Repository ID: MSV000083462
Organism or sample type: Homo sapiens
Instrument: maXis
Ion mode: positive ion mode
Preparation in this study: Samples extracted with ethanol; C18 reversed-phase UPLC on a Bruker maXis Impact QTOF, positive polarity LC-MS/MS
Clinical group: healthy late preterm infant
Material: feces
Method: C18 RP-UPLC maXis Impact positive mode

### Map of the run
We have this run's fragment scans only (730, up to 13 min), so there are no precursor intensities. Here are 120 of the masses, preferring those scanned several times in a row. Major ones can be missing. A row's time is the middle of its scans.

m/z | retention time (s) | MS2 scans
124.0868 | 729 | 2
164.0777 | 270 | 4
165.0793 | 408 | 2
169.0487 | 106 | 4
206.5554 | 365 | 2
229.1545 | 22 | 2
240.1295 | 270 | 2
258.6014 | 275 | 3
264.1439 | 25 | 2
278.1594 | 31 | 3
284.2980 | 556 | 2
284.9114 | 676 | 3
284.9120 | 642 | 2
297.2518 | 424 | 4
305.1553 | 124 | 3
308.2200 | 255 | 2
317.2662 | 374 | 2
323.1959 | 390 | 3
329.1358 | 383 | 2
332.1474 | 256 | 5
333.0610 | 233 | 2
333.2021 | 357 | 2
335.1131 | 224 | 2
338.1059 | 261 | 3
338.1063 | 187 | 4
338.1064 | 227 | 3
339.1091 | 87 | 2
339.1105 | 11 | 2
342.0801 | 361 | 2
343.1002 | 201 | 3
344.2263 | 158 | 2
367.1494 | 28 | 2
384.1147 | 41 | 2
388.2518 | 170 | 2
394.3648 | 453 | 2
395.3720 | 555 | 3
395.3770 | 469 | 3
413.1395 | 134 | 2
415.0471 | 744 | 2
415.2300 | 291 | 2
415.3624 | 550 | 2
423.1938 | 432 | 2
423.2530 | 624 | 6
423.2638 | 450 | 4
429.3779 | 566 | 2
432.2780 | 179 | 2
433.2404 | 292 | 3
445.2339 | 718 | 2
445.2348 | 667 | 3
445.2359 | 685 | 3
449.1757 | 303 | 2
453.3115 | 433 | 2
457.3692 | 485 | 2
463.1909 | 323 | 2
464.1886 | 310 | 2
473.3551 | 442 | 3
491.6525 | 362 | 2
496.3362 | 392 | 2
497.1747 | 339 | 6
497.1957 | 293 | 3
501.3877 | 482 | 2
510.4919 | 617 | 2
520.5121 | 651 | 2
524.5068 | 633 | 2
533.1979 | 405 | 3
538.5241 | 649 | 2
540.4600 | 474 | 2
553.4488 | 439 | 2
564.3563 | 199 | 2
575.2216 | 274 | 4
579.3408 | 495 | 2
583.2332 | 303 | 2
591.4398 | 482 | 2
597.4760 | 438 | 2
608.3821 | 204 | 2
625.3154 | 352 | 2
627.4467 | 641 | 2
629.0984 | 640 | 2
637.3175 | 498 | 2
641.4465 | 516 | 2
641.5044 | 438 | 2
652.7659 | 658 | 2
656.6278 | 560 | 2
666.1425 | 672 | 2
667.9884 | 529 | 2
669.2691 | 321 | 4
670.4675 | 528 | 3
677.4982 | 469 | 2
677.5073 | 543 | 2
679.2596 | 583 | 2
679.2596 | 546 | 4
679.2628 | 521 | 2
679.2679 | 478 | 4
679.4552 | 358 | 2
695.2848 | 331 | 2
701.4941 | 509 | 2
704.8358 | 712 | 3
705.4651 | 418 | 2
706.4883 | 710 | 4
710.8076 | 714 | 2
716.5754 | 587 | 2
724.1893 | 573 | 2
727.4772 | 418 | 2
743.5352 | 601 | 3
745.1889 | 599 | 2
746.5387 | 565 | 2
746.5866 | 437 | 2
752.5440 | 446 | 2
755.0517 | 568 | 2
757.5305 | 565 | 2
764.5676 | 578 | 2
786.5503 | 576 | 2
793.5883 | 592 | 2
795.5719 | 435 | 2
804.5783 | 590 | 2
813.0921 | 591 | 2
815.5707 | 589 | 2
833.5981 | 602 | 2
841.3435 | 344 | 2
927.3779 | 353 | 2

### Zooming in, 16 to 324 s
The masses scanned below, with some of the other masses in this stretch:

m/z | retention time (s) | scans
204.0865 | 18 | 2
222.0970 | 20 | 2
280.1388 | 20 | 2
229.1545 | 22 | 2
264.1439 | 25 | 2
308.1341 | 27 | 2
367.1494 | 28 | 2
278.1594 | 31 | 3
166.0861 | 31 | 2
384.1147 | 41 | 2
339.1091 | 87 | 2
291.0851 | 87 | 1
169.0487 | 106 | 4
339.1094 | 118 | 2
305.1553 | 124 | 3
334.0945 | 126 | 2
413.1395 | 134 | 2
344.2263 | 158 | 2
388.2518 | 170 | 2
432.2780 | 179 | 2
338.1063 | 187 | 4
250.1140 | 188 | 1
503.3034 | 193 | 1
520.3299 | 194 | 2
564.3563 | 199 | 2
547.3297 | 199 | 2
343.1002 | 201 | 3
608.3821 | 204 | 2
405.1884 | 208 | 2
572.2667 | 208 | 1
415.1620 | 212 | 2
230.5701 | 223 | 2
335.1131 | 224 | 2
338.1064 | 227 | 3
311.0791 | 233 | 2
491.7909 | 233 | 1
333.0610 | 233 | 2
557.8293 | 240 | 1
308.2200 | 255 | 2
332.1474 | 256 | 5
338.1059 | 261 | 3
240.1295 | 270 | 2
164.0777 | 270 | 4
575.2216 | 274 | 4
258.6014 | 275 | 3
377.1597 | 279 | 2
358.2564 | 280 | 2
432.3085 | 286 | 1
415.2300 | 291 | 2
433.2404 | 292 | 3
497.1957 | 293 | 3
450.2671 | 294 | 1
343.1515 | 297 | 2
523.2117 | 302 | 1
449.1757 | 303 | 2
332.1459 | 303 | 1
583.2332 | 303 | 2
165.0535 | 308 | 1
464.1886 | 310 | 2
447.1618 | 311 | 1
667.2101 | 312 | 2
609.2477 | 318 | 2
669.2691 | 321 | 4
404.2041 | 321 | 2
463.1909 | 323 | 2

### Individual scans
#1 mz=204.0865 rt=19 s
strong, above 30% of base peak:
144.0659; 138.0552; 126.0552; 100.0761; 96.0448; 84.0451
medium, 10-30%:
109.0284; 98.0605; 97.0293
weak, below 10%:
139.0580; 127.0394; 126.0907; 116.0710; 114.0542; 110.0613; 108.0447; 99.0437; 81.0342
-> Ion formula C8H14NO5+; adduct and structure open. Likely class: Organooxygen compounds.
Fragment ions: m/z 144.0659 C6H10NO3+ loss of C2H4O2 | m/z 138.0552 C7H8NO2+ | m/z 127.0394 C6H7O3+ loss of C2H7NO2 | m/z 126.0907 C7H12NO+ loss of CH2O4 | m/z 126.0552 C6H8NO2+ loss of C2H6O3 | m/z 116.0710 C5H10NO2+ loss of C3H4O3 | m/z 114.0542 C5H8NO2+ loss of C3H6O3 | m/z 110.0613 C6H8NO+ loss of C2H6O4 | m/z 109.0284 C6H5O2+ | m/z 108.0447 C6H6NO+ | m/z 100.0761 C5H10NO+ loss of C3H4O4 | m/z 99.0437 C5H7O2+ loss of C3H7NO3 | m/z 98.0605 C5H8NO+ loss of C3H6O4 | m/z 97.0293 C5H5O2+ loss of C3H9NO3 | m/z 96.0448 C5H6NO+ loss of C3H8O4 | m/z 84.0451 C4H6NO+ loss of C4H8O4 | m/z 81.0342 C5H5O+ loss of C3H9NO4

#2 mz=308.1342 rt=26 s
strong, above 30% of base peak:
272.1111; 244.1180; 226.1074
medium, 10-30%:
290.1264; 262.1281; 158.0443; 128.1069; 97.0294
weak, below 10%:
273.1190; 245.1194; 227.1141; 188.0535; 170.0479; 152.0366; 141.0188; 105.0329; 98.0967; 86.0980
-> Ion C12H22NO8+, likely [M+H]+ of C12H21NO8; structure open. Likely class: Carboxylic acids and derivatives.
Fragment ions: m/z 272.1111 C12H18NO6+ loss of 2 H2O | m/z 262.1281 C11H20NO6+ loss of CH2O2 | m/z 244.1180 C11H18NO5+ loss of CH2O2 + H2O | m/z 226.1074 C11H16NO4+ | m/z 188.0535 C7H10NO5+ loss of C5H12O3 | m/z 158.0443 C6H8NO4+ loss of C6H14O4 | m/z 141.0188 C6H5O4+ | m/z 128.1069 C7H14NO+ loss of C5H8O7 | m/z 105.0329 C7H5O+ | m/z 98.0967 C6H12N+ | m/z 97.0294 C5H5O2+ | m/z 86.0980 C5H12N+
Chance of each structure for C12H21NO8 [M+H]+: 16% CC(C)CC(NC(=O)C1OC(O)C(O)C(O)C1O)C(=O)O (in silico) | 5% CC(C)CC(NC(=O)C(O)C(O)C(O)C(O)C=O)C(=O)O (in silico) | 79% not listed

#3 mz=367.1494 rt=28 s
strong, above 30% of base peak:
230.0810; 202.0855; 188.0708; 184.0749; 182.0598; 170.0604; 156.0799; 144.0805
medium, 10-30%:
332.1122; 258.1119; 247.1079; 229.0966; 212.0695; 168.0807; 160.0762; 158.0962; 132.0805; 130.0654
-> C17H23N2O7+ fits the precursor's mass; [M+H]+ of C17H22N2O7. Structure not assigned.
Fragment ions: m/z 332.1122 C17H18NO6+ loss of H2O + NH3 | m/z 258.1119 C15H16NO3+ loss of C2H7NO4 | m/z 247.1079 C13H15N2O3+ loss of C4H8O4 | m/z 230.0810 C13H12NO3+ loss of C4H11NO4 | m/z 229.0966 C13H13N2O2+ loss of C4H10O5 | m/z 202.0855 C12H12NO2+ loss of C5H11NO5 | m/z 188.0708 C11H10NO2+ loss of C6H13NO5 | m/z 184.0749 C12H10NO+ loss of C5H13NO6 | m/z 182.0598 C12H8NO+ | m/z 170.0604 C11H8NO+ loss of C6H15NO6 | m/z 168.0807 C12H10N+ loss of C5H13NO7 | m/z 160.0762 C10H10NO+ | m/z 158.0962 C11H12N+ | m/z 156.0799 C11H10N+ | m/z 144.0805 C10H10N+ | m/z 132.0805 C9H10N+ | m/z 130.0654 C9H8N+

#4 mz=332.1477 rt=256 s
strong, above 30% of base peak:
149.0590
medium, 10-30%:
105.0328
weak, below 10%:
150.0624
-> C18H18O5, seen as [M+NH4]+; assigned to Diethylene glycol dibenzoate, O=C(OCCOCCOC(=O)c1ccccc1)c1ccccc1.
Fragment ions: m/z 149.0590 C9H9O2+ loss of C9H13NO3 | m/z 105.0328 C7H5O+ benzoyl
Chance of each structure for C18H18O5 [M+NH4]+: 97% Diethylene glycol dibenzoate, O=C(OCCOCCOC(=O)c1ccccc1)c1ccccc1 | 3% not listed

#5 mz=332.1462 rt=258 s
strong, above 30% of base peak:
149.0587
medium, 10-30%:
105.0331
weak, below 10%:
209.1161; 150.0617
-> C18H18O5, seen as [M+NH4]+; assigned to Diethylene glycol dibenzoate, O=C(OCCOCCOC(=O)c1ccccc1)c1ccccc1.
Fragment ions: m/z 209.1161 C12H17O3+ loss of C6H5NO2 | m/z 149.0587 C9H9O2+ loss of C9H13NO3 | m/z 105.0331 C7H5O+ benzoyl
Chance of each structure for C18H18O5 [M+NH4]+: 97% Diethylene glycol dibenzoate, O=C(OCCOCCOC(=O)c1ccccc1)c1ccccc1 | 3% not listed

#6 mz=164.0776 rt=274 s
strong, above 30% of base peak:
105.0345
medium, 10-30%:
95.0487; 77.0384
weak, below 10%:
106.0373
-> Ion C10H11O2+, likely [M+H]+ of C10H10O2; structure open. The selected precursor is its M+1 isotope peak.

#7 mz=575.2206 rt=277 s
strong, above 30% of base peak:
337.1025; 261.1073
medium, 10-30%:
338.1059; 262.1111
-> Ion formula probably C31H36NaO9+.
Fragment ions: m/z 261.1073 C13H18NaO4+

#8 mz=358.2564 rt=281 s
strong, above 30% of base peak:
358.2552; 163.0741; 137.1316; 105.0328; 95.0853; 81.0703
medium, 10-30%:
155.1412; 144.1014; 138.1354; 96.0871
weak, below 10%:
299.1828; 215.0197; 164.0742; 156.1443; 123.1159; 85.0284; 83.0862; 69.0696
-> Ion C19H36NO5+, likely [M+H]+ of C19H35NO5; structure open.
Fragment ions: m/z 358.2552 precursor | m/z 299.1828 C16H27O5+ loss of C3H9N | m/z 163.0741 C10H11O2+ | m/z 155.1412 C10H19O+ | m/z 144.1014 C7H14NO2+ | m/z 137.1316 C10H17+ | m/z 123.1159 C9H15+ | m/z 105.0328 C7H5O+ | m/z 95.0853 C7H11+ | m/z 85.0284 C4H5O2+ | m/z 83.0862 C6H11+ | m/z 81.0703 C6H9+ | m/z 69.0696 C5H9+

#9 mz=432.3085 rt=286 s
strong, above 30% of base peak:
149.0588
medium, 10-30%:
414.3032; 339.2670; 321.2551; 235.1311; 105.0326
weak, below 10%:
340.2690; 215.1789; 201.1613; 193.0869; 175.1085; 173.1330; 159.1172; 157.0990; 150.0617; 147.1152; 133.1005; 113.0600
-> Ion formula C26H42NO4+; adduct and structure open. Likely class: Steroids and steroid derivatives.
Fragment ions: m/z 414.3032 C26H40NO3+ loss of H2O | m/z 339.2670 C24H35O+ loss of C2H7NO3 | m/z 321.2551 C24H33+ | m/z 235.1311 C14H19O3+ loss of C12H23NO | m/z 215.1789 C16H23+ | m/z 201.1613 C15H21+ | m/z 193.0869 C11H13O3+ | m/z 173.1330 C13H17+ | m/z 159.1172 C12H15+ | m/z 157.0990 C12H13+ | m/z 149.0588 C9H9O2+ | m/z 147.1152 C11H15+ | m/z 133.1005 C10H13+ | m/z 113.0600 C6H9O2+ | m/z 105.0326 C7H5O+
Chance of each structure for C26H41NO4 [M+H]+: 49% CC(CCC(=O)NCC(=O)O)C1CCC2C3CC=C4CC(O)CCC4(C)C3CCC12C | 51% not listed

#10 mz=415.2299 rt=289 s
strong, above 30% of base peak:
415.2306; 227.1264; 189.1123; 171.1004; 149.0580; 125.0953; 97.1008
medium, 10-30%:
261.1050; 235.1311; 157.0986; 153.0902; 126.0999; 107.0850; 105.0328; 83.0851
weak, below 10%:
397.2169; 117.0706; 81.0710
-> Ion formula C21H35O8+; adduct and structure open.
Fragment ions: m/z 415.2306 precursor | m/z 397.2169 C21H33O7+ loss of H2O | m/z 235.1311 C14H19O3+ loss of C7H16O5 | m/z 227.1264 C12H19O4+ loss of C9H16O4 | m/z 189.1123 C9H17O4+ | m/z 171.1004 C9H15O3+ | m/z 153.0902 C9H13O2+ | m/z 149.0580 C9H9O2+ | m/z 125.0953 C8H13O+ | m/z 117.0706 C9H9+ | m/z 107.0850 C8H11+ | m/z 105.0328 C7H5O+ | m/z 97.1008 C7H13+ | m/z 83.0851 C6H11+ | m/z 81.0710 C6H9+

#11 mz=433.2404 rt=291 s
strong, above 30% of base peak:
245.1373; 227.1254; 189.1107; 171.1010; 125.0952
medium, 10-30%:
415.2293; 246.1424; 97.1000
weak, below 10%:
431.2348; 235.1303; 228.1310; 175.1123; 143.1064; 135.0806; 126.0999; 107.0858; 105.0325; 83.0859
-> Ion formula probably C21H37O9+.
Fragment ions: m/z 415.2293 C21H35O8+ loss of H2O | m/z 245.1373 C12H21O5+ loss of C9H16O4 | m/z 235.1303 C14H19O3+ | m/z 227.1254 C12H19O4+ | m/z 189.1107 C9H17O4+ | m/z 175.1123 C12H15O+ | m/z 171.1010 C9H15O3+ | m/z 143.1064 C8H15O2+ | m/z 135.0806 C9H11O+ | m/z 125.0952 C8H13O+ | m/z 107.0858 C8H11+ | m/z 105.0325 C7H5O+ | m/z 97.1000 C7H13+ | m/z 83.0859 C6H11+

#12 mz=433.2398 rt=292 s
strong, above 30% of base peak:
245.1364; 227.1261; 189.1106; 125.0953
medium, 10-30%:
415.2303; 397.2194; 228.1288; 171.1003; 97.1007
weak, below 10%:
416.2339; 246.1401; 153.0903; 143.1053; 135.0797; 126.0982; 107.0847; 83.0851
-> Ion formula probably C21H37O9+.
Fragment ions: m/z 415.2303 C21H35O8+ loss of H2O | m/z 397.2194 C21H33O7+ loss of 2 H2O | m/z 245.1364 C12H21O5+ loss of C9H16O4 | m/z 227.1261 C12H19O4+ | m/z 189.1106 C9H17O4+ | m/z 171.1003 C9H15O3+ | m/z 153.0903 C9H13O2+ | m/z 143.1053 C8H15O2+ | m/z 135.0797 C9H11O+ | m/z 125.0953 C8H13O+ | m/z 107.0847 C8H11+ | m/z 97.1007 C7H13+ | m/z 83.0851 C6H11+

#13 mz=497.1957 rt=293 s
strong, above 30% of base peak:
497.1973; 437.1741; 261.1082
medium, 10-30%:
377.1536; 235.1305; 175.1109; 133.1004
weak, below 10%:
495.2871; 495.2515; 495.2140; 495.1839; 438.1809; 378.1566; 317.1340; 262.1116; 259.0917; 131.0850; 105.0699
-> Reads as metal adduct ion.

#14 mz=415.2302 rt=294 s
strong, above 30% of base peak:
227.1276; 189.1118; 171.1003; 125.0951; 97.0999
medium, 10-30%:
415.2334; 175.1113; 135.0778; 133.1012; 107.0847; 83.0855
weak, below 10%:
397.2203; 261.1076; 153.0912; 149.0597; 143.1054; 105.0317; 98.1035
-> Ion formula C21H35O8+; adduct and structure open.
Fragment ions: m/z 415.2334 precursor | m/z 397.2203 C21H33O7+ loss of H2O | m/z 227.1276 C12H19O4+ loss of C9H16O4 | m/z 189.1118 C9H17O4+ | m/z 175.1113 C12H15O+ | m/z 171.1003 C9H15O3+ | m/z 153.0912 C9H13O2+ | m/z 149.0597 C9H9O2+ | m/z 143.1054 C8H15O2+ | m/z 133.1012 C10H13+ | m/z 125.0951 C8H13O+ | m/z 107.0847 C8H11+ | m/z 105.0317 C7H5O+ | m/z 97.0999 C7H13+ | m/z 83.0855 C6H11+

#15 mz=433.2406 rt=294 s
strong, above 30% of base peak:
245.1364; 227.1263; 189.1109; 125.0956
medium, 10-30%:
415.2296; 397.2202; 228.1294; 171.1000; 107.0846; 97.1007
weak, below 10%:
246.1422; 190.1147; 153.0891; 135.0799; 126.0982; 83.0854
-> Ion formula probably C21H37O9+.
Fragment ions: m/z 415.2296 C21H35O8+ loss of H2O | m/z 397.2202 C21H33O7+ loss of 2 H2O | m/z 245.1364 C12H21O5+ loss of C9H16O4 | m/z 227.1263 C12H19O4+ | m/z 189.1109 C9H17O4+ | m/z 171.1000 C9H15O3+ | m/z 153.0891 C9H13O2+ | m/z 135.0799 C9H11O+ | m/z 125.0956 C8H13O+ | m/z 107.0846 C8H11+ | m/z 97.1007 C7H13+ | m/z 83.0854 C6H11+

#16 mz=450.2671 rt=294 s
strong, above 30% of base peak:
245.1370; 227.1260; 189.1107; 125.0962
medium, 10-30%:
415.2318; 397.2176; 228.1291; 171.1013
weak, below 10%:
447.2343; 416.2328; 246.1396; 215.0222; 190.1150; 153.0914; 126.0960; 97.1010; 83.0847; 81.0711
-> Ion formula probably C21H40NO9+.
Fragment ions: m/z 415.2318 C21H35O8+ loss of H2O + NH3 | m/z 397.2176 C21H33O7+ loss of 2 H2O + NH3 | m/z 245.1370 C12H21O5+ | m/z 227.1260 C12H19O4+ | m/z 189.1107 C9H17O4+ | m/z 171.1013 C9H15O3+ | m/z 153.0914 C9H13O2+ | m/z 125.0962 C8H13O+ | m/z 97.1010 C7H13+ | m/z 83.0847 C6H11+ | m/z 81.0711 C6H9+

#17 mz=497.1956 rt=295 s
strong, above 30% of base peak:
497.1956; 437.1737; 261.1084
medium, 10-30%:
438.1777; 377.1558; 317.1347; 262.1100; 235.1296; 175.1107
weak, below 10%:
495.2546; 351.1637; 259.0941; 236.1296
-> Reads as metal adduct ion.

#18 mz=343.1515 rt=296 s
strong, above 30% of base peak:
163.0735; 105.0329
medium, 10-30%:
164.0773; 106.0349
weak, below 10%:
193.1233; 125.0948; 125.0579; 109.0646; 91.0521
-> Tentatively Di(propylene glycol) dibenzoate, CC(COCC(C)OC(=O)c1ccccc1)OC(=O)c1ccccc1 (C20H22O5, [M+H]+).
Fragment ions: m/z 193.1233 C12H17O2+ loss of C8H6O3 | m/z 163.0735 C10H11O2+ loss of C10H12O3 | m/z 125.0948 C8H13O+ | m/z 125.0579 C7H9O2+ | m/z 109.0646 C7H9O+ | m/z 105.0329 C7H5O+ | m/z 91.0521 C7H7+
Chance of each structure for C20H22O5 [M+H]+: 60% Di(propylene glycol) dibenzoate, CC(COCC(C)OC(=O)c1ccccc1)OC(=O)c1ccccc1 | 11% 2-(2-benzoyloxypropoxy)propyl benzoate, CC(COC(=O)c1ccccc1)OCC(C)OC(=O)c1ccccc1 | 10% 3-(3-benzoyloxypropoxy)propyl benzoate, O=C(OCCCOCCCOC(=O)c1ccccc1)c1ccccc1 | 9% 2-(1-benzoyloxypropan-2-yloxy)propyl benzoate, CC(COC(=O)c1ccccc1)OC(C)COC(=O)c1ccccc1 | 10% not listed

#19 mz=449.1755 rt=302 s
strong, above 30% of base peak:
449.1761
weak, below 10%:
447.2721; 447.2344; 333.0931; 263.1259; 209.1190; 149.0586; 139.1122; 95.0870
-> Ion formula probably C21H30NaO9+. This scan alone may not settle the call.

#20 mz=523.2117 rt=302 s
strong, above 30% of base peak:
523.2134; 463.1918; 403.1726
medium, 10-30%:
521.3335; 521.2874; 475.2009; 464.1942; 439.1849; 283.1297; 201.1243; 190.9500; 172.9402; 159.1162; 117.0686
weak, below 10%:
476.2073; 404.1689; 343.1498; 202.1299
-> Ion C24H36NaO11+, likely [M+Na]+ of C24H36O11; structure open.
Fragment ions: m/z 523.2134 precursor | m/z 463.1918 C22H32NaO9+ loss of C2H4O2 | m/z 343.1498 C18H24NaO5+ loss of C6H12O6 | m/z 159.1162 C12H15+

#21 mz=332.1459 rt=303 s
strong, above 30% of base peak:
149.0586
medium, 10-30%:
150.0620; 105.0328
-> C18H18O5, seen as [M+NH4]+; assigned to Diethylene glycol dibenzoate, O=C(OCCOCCOC(=O)c1ccccc1)c1ccccc1.
Fragment ions: m/z 149.0586 C9H9O2+ loss of C9H13NO3 | m/z 105.0328 C7H5O+ benzoyl
Chance of each structure for C18H18O5 [M+NH4]+: 97% Diethylene glycol dibenzoate, O=C(OCCOCCOC(=O)c1ccccc1)c1ccccc1 | 3% not listed

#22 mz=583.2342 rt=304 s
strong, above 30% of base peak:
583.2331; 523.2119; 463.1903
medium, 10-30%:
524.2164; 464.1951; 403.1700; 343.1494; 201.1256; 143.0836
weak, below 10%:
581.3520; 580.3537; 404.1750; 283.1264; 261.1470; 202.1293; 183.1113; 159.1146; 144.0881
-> Ion formula probably C26H40NaO13+.
Fragment ions: m/z 523.2119 C24H36NaO11+ loss of C2H4O2 | m/z 403.1700 C20H28NaO7+ loss of C6H12O6 | m/z 343.1494 C18H24NaO5+ | m/z 283.1264 C16H20NaO3+

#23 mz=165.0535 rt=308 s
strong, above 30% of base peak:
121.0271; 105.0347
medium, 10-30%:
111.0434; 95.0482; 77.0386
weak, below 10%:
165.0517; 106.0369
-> Ion formula C9H9O3+; adduct and structure open.
Fragment ions: m/z 121.0271 C7H5O2+ loss of C2H4O | m/z 111.0434 C6H7O2+ loss of C3H2O | m/z 105.0347 C7H5O+ loss of C2H4O2 | m/z 95.0482 C6H7O+ loss of C3H2O2 | m/z 77.0386 C6H5+ loss of C3H4O3

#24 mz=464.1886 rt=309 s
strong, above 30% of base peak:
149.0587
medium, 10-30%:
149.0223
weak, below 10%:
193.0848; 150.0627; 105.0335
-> Ion C23H30NO9+, likely [M+NH4]+ of C23H26O9; structure open.
Fragment ions: m/z 193.0848 C11H13O3+ | m/z 149.0587 C9H9O2+ | m/z 149.0223 C8H5O3+ | m/z 105.0335 C7H5O+
Chance of each structure for C23H26O9 [M+NH4]+: 23% O=C(OCCOCCOC(=O)c1ccccc1C(=O)OCCOCCO)c1ccccc1 (in silico) | 77% not listed

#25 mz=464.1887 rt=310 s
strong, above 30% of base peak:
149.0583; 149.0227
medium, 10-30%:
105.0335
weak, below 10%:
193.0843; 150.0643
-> Ion C23H30NO9+, likely [M+NH4]+ of C23H26O9; structure open. Likely class: Benzene and substituted derivatives.
Fragment ions: m/z 193.0843 C11H13O3+ | m/z 149.0583 C9H9O2+ | m/z 149.0227 C8H5O3+ | m/z 105.0335 C7H5O+
Chance of each structure for C23H26O9 [M+NH4]+: 23% O=C(OCCOCCOC(=O)c1ccccc1C(=O)OCCOCCO)c1ccccc1 (in silico) | 77% not listed

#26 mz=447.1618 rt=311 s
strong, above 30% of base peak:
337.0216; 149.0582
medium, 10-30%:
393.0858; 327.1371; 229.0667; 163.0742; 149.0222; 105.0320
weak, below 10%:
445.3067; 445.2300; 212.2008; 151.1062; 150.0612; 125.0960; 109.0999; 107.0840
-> Ion formula C23H27O9+; adduct and structure open. This ion alone may not settle the call.
Fragment ions: m/z 163.0742 C10H11O2+ | m/z 149.0582 C9H9O2+ | m/z 149.0222 C8H5O3+ | m/z 125.0960 C8H13O+ | m/z 109.0999 C8H13+ | m/z 107.0840 C8H11+ | m/z 105.0320 C7H5O+

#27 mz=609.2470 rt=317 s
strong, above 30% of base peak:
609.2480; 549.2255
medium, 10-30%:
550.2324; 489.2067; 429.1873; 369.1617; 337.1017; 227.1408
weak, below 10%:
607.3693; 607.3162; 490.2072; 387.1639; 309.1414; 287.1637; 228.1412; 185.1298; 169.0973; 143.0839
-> Ion C28H42NaO13+, likely [M+Na]+ of C28H42O13; structure open.
Fragment ions: m/z 549.2255 C26H38NaO11+ loss of C2H4O2 | m/z 429.1873 C22H30NaO7+ loss of C6H12O6 | m/z 369.1617 C20H26NaO5+ | m/z 309.1414 C18H22NaO3+

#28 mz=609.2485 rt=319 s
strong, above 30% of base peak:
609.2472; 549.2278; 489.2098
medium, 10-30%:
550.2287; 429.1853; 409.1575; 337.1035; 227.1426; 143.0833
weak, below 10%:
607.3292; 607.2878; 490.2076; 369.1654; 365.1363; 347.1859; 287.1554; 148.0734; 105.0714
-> Ion C28H42NaO13+, likely [M+Na]+ of C28H42O13; structure open.
Fragment ions: m/z 609.2472 precursor | m/z 549.2278 C26H38NaO11+ loss of C2H4O2 | m/z 429.1853 C22H30NaO7+ loss of C6H12O6 | m/z 369.1654 C20H26NaO5+ | m/z 365.1363 C13H26NaO10+ | m/z 347.1859 C20H27O5+ | m/z 227.1426 C16H19O+

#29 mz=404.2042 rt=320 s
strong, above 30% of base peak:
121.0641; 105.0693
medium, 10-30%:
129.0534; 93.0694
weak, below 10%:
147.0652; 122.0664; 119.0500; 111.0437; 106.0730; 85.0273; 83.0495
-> Ion C22H30NO6+, likely [M+NH4]+ of C22H26O6; structure open.
Fragment ions: m/z 147.0652 C6H11O4+ | m/z 129.0534 C6H9O3+ | m/z 121.0641 C8H9O+ | m/z 119.0500 C8H7O+ | m/z 111.0437 C6H7O2+ | m/z 105.0693 C8H9+ | m/z 93.0694 C7H9+ | m/z 85.0273 C4H5O2+ | m/z 83.0495 C5H7O+
Chance of each structure for C22H26O6 [M+NH4]+: 47% Cc1ccc(C2OC3COC(c4ccc(C)cc4)OC3C(C(O)CO)O2)cc1 | 9% Cc1ccc(C2OCC(C(O)C(O)C3COC(c4ccc(C)cc4)O3)O2)cc1 | 4% Cc1ccccc1C1OC2COC(c3ccccc3C)OC2C(C(O)CO)O1 | 3% Cc1ccc(C2OCC(C3OC(c4ccc(C)cc4)OC3C(O)CO)O2)cc1 | 37% not listed

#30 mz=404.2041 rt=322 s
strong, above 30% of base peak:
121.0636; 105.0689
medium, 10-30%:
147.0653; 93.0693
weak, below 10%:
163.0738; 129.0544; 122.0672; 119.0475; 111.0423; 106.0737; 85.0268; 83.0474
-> Ion formula C22H30NO6+; adduct and structure open.
Fragment ions: m/z 163.0738 C10H11O2+ | m/z 147.0653 C6H11O4+ | m/z 129.0544 C6H9O3+ | m/z 121.0636 C8H9O+ | m/z 119.0475 C8H7O+ | m/z 111.0423 C6H7O2+ | m/z 105.0689 C8H9+ | m/z 93.0693 C7H9+ | m/z 85.0268 C4H5O2+ | m/z 83.0474 C5H7O+

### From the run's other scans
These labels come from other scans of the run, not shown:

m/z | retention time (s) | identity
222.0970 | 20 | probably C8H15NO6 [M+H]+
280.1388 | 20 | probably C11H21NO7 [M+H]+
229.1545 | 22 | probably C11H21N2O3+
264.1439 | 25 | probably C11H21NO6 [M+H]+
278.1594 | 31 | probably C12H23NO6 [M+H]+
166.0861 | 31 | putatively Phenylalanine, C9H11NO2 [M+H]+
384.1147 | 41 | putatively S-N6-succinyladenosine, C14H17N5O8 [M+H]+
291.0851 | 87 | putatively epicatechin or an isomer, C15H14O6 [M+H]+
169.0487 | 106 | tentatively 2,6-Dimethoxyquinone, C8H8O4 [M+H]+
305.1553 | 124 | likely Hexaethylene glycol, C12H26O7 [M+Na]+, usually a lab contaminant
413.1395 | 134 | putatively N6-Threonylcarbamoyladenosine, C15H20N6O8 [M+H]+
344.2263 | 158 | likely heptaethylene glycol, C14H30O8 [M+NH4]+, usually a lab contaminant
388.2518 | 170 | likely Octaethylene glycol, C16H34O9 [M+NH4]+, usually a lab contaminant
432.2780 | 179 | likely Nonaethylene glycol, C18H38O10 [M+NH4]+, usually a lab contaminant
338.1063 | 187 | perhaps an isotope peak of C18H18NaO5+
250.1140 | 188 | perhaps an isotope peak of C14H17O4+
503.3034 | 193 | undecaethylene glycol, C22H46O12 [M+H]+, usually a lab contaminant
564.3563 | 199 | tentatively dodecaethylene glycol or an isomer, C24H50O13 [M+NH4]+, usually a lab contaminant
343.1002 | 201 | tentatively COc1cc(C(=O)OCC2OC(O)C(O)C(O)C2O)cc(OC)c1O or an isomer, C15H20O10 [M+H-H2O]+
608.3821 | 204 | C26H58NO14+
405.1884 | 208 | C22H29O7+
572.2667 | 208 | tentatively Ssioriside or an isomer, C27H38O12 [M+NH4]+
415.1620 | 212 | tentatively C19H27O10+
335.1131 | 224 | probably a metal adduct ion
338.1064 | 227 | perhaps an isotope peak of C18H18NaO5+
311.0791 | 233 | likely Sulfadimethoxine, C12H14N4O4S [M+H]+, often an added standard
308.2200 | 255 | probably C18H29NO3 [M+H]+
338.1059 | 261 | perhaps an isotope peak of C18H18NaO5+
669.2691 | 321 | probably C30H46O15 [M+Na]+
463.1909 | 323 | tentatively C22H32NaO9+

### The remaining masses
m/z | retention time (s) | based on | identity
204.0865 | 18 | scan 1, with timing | probably [M+H-H2O]+ of the molecule that gives 222.0970 (C8H15NO6)
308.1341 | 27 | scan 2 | probably C12H21NO8 [M+H]+
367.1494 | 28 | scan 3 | probably C17H22N2O7 [M+H]+
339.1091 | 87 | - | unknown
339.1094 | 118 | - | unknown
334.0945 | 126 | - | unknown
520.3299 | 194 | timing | probably [M+NH4]+ of the molecule that gives 503.3034 (undecaethylene glycol), usually a lab contaminant
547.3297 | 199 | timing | probably [M+H]+ of the molecule that gives 564.3563 (tentatively dodecaethylene glycol or an isomer), usually a lab contaminant
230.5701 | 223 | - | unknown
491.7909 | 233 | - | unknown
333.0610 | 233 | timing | probably [M+Na]+ of the molecule that gives 311.0791 (likely Sulfadimethoxine), often an added standard
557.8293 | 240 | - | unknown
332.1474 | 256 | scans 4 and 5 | Diethylene glycol dibenzoate, C18H18O5 [M+NH4]+, usually a lab contaminant
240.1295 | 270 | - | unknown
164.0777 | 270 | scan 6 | perhaps an isotope peak of C10H11O2+
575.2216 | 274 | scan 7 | tentatively C31H36NaO9+
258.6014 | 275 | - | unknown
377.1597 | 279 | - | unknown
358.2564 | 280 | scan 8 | probably C19H35NO5 [M+H]+
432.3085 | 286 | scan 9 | C26H42NO4+
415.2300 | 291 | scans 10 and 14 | C21H35O8+
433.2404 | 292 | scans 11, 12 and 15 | tentatively C21H37O9+
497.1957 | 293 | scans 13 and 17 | probably a metal adduct ion
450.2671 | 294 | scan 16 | tentatively C21H40NO9+
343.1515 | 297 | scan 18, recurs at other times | tentatively Di(propylene glycol) dibenzoate, C20H22O5 [M+H]+, usually a lab contaminant (perhaps background, or a peak's tail)
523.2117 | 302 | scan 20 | probably C24H36O11 [M+Na]+
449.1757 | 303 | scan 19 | tentatively C21H30NaO9+
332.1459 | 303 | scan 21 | Diethylene glycol dibenzoate, C18H18O5 [M+NH4]+, usually a lab contaminant
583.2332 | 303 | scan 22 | tentatively C26H40NaO13+
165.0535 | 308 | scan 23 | C9H9O3+
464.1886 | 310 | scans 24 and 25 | probably C23H26O9 [M+NH4]+
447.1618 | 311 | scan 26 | probably C23H27O9+
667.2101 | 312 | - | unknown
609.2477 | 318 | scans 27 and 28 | probably C28H42O13 [M+Na]+
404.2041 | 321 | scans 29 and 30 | probably C22H26O6 [M+NH4]+

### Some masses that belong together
- At 20 s, 2 masses probably come from one molecule, C8H15NO6: 222.0970 [M+H]+ and 204.0865 [M+H-H2O]+.
- At 193 s, 2 masses probably come from one molecule, undecaethylene glycol (C22H46O12), usually a lab contaminant: 503.3034 [M+H]+ and 520.3299 [M+NH4]+.
- At 199 s, 2 masses probably come from one molecule, tentatively dodecaethylene glycol or an isomer (C24H50O13), usually a lab contaminant: 564.3563 [M+NH4]+ and 547.3297 [M+H]+.
- At 233 s, 2 masses probably come from one molecule, likely Sulfadimethoxine (C12H14N4O4S), often an added standard: 311.0791 [M+H]+ and 333.0610 [M+Na]+.